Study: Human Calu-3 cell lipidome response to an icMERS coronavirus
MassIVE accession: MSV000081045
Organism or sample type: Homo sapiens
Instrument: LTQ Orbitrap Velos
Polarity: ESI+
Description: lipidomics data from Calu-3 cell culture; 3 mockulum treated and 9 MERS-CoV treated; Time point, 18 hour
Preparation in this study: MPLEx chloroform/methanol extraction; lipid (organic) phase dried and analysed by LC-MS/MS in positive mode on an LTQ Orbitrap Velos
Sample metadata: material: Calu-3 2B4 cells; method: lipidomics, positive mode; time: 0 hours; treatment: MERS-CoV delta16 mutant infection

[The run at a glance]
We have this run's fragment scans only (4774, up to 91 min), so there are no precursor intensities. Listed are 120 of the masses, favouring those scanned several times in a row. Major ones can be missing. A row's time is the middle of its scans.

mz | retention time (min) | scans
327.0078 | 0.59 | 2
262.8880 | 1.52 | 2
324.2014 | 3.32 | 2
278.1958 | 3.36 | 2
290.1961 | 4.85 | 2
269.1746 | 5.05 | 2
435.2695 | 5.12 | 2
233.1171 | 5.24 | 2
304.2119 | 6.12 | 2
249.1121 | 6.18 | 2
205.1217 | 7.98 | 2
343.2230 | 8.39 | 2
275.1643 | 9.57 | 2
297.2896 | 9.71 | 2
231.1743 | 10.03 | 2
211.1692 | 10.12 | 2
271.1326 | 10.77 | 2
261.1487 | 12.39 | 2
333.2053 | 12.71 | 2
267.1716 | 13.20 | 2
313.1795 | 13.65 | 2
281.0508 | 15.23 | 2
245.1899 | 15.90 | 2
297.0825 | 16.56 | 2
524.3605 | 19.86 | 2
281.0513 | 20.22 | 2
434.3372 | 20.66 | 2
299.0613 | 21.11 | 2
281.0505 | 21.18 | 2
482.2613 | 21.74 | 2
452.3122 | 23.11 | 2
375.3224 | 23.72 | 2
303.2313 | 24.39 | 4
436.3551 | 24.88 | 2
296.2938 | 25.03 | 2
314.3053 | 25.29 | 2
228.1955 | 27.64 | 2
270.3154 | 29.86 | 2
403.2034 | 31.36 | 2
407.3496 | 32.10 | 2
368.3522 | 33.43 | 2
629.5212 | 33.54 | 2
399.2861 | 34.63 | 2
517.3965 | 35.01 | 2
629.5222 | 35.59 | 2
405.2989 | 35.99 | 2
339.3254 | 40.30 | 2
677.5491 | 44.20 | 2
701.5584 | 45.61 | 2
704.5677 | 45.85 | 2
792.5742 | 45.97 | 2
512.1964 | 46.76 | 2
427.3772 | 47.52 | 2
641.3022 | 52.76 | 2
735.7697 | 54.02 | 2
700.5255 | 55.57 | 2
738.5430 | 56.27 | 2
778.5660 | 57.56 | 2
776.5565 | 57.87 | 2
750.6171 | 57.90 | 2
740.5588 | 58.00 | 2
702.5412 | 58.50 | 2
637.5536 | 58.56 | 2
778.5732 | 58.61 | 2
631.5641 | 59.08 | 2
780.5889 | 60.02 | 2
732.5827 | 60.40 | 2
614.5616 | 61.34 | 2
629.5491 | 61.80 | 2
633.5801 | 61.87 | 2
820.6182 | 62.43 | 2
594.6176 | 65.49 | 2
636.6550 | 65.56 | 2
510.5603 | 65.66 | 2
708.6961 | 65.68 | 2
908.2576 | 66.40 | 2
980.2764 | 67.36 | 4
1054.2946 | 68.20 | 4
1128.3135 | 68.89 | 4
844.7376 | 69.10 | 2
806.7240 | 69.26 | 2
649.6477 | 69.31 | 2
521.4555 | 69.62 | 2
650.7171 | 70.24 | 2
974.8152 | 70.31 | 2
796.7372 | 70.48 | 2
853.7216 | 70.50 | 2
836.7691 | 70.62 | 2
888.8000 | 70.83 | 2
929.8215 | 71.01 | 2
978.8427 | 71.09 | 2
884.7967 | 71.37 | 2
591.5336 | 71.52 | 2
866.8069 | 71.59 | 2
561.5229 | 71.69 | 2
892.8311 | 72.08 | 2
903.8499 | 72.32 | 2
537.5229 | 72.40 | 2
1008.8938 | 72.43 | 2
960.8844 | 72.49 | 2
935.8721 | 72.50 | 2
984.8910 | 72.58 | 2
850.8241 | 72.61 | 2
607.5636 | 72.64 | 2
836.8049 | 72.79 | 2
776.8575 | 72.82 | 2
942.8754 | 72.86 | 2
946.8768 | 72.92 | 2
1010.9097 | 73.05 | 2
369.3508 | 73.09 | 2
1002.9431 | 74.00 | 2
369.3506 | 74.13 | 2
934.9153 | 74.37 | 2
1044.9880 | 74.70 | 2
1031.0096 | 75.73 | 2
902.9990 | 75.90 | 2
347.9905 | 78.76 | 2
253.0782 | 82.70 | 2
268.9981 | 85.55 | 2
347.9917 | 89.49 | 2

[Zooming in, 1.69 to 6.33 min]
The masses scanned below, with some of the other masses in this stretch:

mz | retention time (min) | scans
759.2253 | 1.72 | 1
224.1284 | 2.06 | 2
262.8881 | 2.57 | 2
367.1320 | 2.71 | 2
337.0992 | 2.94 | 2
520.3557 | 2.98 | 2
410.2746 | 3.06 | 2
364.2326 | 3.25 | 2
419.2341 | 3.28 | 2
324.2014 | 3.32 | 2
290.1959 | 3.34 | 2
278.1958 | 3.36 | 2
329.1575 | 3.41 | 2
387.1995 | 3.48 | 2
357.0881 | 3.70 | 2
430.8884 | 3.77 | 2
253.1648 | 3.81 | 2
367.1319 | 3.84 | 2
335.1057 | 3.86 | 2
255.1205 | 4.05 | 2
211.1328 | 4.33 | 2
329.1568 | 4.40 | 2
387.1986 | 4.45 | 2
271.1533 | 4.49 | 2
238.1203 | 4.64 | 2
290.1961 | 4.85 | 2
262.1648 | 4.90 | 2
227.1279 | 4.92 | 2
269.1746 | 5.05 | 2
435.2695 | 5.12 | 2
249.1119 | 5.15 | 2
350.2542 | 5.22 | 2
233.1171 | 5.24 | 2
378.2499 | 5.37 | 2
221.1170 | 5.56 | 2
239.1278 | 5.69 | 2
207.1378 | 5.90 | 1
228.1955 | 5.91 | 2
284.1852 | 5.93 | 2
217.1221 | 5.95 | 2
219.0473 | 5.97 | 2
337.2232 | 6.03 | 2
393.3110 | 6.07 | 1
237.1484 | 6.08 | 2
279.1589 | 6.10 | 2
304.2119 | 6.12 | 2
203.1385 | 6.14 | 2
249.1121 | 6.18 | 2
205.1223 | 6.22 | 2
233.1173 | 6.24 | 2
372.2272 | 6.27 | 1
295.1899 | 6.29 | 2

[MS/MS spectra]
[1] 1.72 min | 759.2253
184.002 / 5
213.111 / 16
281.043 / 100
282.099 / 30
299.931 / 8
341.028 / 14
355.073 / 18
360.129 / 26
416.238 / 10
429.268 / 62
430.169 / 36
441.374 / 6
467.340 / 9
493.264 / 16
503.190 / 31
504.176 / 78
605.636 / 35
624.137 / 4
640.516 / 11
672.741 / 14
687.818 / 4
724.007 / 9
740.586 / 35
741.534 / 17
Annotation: Ranked ion formulas (unconfirmed): C32H43N2O17S+ 0.12. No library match.

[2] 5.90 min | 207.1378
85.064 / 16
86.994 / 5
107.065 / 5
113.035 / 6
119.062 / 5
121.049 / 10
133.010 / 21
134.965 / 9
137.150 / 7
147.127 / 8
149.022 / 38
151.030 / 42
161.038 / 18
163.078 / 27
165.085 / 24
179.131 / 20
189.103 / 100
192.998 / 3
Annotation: Composition C13H19O2+; not identified further. A better scan would help confirm this. Much of the strong signal is not assigned to this ion.

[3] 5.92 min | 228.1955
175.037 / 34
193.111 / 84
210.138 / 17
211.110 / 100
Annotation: Ion formula probably C13H26NO2+. Much of the strong signal is not assigned to this ion.

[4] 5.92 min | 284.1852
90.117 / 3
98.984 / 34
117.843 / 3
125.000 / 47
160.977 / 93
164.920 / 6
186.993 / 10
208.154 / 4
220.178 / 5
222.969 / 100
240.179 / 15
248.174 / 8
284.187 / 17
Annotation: Ion formula probably C15H26NO4+. A better scan would help confirm this. Much of the strong signal is not assigned to this ion.

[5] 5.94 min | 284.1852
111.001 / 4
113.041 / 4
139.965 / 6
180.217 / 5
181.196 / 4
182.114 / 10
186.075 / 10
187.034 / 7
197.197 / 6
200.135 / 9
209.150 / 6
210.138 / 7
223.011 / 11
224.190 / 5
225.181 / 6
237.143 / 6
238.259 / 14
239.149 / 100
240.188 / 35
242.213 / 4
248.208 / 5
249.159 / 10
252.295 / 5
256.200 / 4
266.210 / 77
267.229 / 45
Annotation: Ion formula probably C15H26NO4+. Much of the strong signal is not assigned to this ion.

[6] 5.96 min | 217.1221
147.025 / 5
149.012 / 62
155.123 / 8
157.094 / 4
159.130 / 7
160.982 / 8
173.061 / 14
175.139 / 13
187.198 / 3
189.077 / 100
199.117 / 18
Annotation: Composition C14H17O2+; not identified further. A better scan would help confirm this. Much of the strong signal is not assigned to this ion.

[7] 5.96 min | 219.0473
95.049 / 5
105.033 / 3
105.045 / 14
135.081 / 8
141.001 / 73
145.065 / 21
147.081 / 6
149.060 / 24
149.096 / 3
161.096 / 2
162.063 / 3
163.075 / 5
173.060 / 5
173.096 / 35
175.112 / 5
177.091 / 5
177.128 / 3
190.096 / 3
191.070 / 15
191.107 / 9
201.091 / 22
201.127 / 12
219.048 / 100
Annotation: [M+H]+ of C12H10O2S, probably Diphenylsulfone, O=S(=O)(c1ccccc1)c1ccccc1. Confidence 0.89.
Peaks:
95.049 C6H7O+
141.001 C6H5O2S+ (*S(=O)(=O)c1ccccc1)
145.065 C10H9O+ (C2H2OS lost)
147.081 C10H11O+ (C2OS lost)
149.060 C9H9O2+ (C3H2S lost)
173.060 C11H9O2+ (CH2S lost)
219.048 C12H11O2S+ precursor
Structure candidates for C12H10O2S [M+H]+, most likely first:
0.89 Diphenylsulfone, O=S(=O)(c1ccccc1)c1ccccc1
0.11 not listed

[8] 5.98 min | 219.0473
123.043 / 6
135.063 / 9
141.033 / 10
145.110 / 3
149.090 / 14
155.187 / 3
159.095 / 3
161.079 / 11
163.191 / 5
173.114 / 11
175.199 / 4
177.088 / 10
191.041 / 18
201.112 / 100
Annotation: Composition C12H11O2S+; not identified further. A better scan would help confirm this. Much of the strong signal is not assigned to this ion.

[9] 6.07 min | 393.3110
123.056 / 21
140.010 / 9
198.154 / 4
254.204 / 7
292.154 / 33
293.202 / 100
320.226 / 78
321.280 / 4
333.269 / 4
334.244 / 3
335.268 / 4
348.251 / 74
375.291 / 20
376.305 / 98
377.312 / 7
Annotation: Ion formula probably C23H41N2O3+. A better scan would help confirm this. Much of the strong signal is not assigned to this ion.

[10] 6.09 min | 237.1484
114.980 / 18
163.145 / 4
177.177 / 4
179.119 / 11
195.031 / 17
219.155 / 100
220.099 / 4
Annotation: Composition C14H21O3+; not identified further. A better scan would help confirm this. Much of the strong signal is not assigned to this ion.

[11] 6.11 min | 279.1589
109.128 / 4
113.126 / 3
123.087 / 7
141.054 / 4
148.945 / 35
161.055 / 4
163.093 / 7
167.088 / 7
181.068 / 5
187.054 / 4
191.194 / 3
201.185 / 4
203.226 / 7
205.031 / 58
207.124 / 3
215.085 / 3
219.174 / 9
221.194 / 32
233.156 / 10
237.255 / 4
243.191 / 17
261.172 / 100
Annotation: Composition C16H23O4+; not identified further. A better scan would help confirm this. Much of the strong signal is not assigned to this ion.

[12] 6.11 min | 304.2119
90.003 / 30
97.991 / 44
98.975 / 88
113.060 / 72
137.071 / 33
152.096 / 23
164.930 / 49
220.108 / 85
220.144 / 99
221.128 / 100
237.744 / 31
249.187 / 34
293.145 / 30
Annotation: Low-mass fragments fit 137.071 C7H9N2O+, 113.060 C6H9O2+. No confident formula. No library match.

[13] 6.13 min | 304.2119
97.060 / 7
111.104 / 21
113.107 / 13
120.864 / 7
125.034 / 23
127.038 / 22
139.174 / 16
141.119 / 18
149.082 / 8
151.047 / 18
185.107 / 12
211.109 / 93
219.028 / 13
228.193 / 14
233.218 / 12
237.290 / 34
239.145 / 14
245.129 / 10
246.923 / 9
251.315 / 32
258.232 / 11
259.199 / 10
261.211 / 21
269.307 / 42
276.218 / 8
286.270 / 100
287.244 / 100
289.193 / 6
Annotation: Low-mass fragments fit 149.082 C7H9N4+, 113.107 C6H13N2+. No confident formula. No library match.

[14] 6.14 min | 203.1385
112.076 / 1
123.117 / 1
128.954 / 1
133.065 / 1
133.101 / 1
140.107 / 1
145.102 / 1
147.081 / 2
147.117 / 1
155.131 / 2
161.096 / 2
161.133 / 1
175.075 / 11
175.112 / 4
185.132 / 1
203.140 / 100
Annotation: Ion formula probably C9H19N2O3+. A better scan would help confirm this.

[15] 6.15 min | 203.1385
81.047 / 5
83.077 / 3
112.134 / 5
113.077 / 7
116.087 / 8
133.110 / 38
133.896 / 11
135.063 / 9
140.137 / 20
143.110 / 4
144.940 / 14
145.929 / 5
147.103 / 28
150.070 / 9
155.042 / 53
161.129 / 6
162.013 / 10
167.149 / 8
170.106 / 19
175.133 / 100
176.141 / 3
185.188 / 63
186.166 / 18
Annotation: Ion formula probably C9H19N2O3+. Much of the strong signal is not assigned to this ion.

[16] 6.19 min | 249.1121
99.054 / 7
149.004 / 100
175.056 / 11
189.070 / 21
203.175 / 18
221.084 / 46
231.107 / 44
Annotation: Composition C14H17O4+; not identified further. A better scan would help confirm this. Much of the strong signal is not assigned to this ion.

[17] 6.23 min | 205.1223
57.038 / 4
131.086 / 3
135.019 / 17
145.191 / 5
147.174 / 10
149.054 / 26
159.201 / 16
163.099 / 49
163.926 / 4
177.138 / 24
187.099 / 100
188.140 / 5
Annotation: Composition C13H17O2+; not identified further. A better scan would help confirm this. Much of the strong signal is not assigned to this ion.

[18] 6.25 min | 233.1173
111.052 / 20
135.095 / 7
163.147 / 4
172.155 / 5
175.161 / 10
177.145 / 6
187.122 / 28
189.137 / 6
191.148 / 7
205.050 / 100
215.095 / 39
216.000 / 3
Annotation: Composition C14H17O3+; not identified further. A better scan would help confirm this. Much of the strong signal is not assigned to this ion.

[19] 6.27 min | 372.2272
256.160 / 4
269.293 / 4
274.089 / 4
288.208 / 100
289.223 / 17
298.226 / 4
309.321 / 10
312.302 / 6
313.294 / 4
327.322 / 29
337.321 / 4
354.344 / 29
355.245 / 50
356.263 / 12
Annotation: Composition C21H30N3O3+; not identified further. A better scan would help confirm this. Much of the strong signal is not assigned to this ion.

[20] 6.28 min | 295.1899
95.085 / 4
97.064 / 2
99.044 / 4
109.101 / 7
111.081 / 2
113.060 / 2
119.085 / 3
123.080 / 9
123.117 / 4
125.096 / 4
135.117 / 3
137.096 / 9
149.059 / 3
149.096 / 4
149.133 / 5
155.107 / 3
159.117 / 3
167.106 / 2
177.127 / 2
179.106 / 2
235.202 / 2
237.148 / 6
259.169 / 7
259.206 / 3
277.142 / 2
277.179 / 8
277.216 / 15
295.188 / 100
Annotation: Mass differences fit H2O to 277.179, 2 H2O to 259.169, C6H10O4 to 149.133. Low-mass fragments fit 159.117 C12H15+, 155.107 C9H15O2+, 149.133 C11H17+, 149.096 C10H13O+, 137.096 C9H13O+, 135.117 C10H15+, 125.096 C8H13O+, 123.117 C9H15+, 123.080 C8H11O+, 119.085 C9H11+, 113.060 C6H9O2+, 109.101 C8H13+, 99.044 C5H7O2+, 95.085 C7H11+. No confident formula. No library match.

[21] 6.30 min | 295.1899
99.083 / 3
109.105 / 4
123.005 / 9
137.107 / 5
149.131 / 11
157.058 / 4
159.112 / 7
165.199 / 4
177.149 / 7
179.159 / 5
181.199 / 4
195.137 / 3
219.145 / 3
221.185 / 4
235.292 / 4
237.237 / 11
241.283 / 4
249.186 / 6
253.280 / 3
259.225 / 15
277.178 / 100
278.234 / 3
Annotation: Ion formula probably C17H27O4+.

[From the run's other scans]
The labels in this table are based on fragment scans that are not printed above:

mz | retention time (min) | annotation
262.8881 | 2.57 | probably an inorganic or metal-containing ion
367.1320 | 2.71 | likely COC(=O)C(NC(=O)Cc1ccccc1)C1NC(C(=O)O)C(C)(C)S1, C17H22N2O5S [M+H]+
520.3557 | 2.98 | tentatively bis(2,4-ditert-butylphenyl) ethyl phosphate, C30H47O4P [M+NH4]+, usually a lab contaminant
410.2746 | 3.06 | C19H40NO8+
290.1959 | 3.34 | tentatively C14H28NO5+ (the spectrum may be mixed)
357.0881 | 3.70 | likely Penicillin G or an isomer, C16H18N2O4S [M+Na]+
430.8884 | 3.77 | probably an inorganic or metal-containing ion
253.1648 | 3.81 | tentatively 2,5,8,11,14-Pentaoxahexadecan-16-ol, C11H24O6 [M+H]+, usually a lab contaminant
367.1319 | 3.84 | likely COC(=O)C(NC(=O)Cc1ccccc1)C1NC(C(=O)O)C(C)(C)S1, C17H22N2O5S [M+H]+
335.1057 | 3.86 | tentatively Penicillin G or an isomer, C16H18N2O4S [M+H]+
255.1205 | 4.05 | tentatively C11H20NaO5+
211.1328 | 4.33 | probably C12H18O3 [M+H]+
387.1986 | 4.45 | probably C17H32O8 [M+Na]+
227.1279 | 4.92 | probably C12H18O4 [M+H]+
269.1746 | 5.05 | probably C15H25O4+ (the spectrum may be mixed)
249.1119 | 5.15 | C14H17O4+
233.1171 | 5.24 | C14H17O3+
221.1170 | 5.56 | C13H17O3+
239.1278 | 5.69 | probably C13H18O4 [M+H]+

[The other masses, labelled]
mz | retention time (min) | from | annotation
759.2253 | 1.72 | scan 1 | unknown
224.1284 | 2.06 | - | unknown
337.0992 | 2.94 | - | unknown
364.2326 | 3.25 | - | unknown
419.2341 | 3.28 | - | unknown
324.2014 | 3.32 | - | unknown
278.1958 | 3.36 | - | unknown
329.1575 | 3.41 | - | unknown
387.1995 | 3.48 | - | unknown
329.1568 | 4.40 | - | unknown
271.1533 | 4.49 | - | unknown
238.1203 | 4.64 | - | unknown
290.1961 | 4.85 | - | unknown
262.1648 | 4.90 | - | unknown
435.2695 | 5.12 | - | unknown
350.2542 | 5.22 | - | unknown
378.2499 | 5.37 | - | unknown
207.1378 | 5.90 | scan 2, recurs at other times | probably C13H19O2+ (the spectrum may be mixed) (perhaps background, or a peak's tail)
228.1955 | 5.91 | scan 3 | tentatively C13H26NO2+ (the spectrum may be mixed)
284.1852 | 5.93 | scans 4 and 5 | tentatively C15H26NO4+ (the spectrum may be mixed)
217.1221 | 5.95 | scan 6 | probably C14H17O2+ (the spectrum may be mixed)
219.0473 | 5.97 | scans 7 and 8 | likely Diphenylsulfone, C12H10O2S [M+H]+, usually a lab contaminant
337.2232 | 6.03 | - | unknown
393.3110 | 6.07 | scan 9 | tentatively C23H41N2O3+ (the spectrum may be mixed)
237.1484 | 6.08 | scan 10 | probably C14H21O3+ (the spectrum may be mixed)
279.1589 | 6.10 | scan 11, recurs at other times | probably C16H23O4+ (the spectrum may be mixed) (perhaps background, or a peak's tail)
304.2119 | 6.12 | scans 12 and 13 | unknown
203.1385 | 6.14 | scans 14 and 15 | tentatively C9H19N2O3+
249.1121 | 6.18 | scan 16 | probably C14H17O4+ (the spectrum may be mixed)
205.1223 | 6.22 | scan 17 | probably C13H17O2+ (the spectrum may be mixed)
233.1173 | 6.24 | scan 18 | probably C14H17O3+ (the spectrum may be mixed)
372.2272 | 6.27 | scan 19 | probably C21H30N3O3+ (the spectrum may be mixed)
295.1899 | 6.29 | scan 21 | tentatively C17H27O4+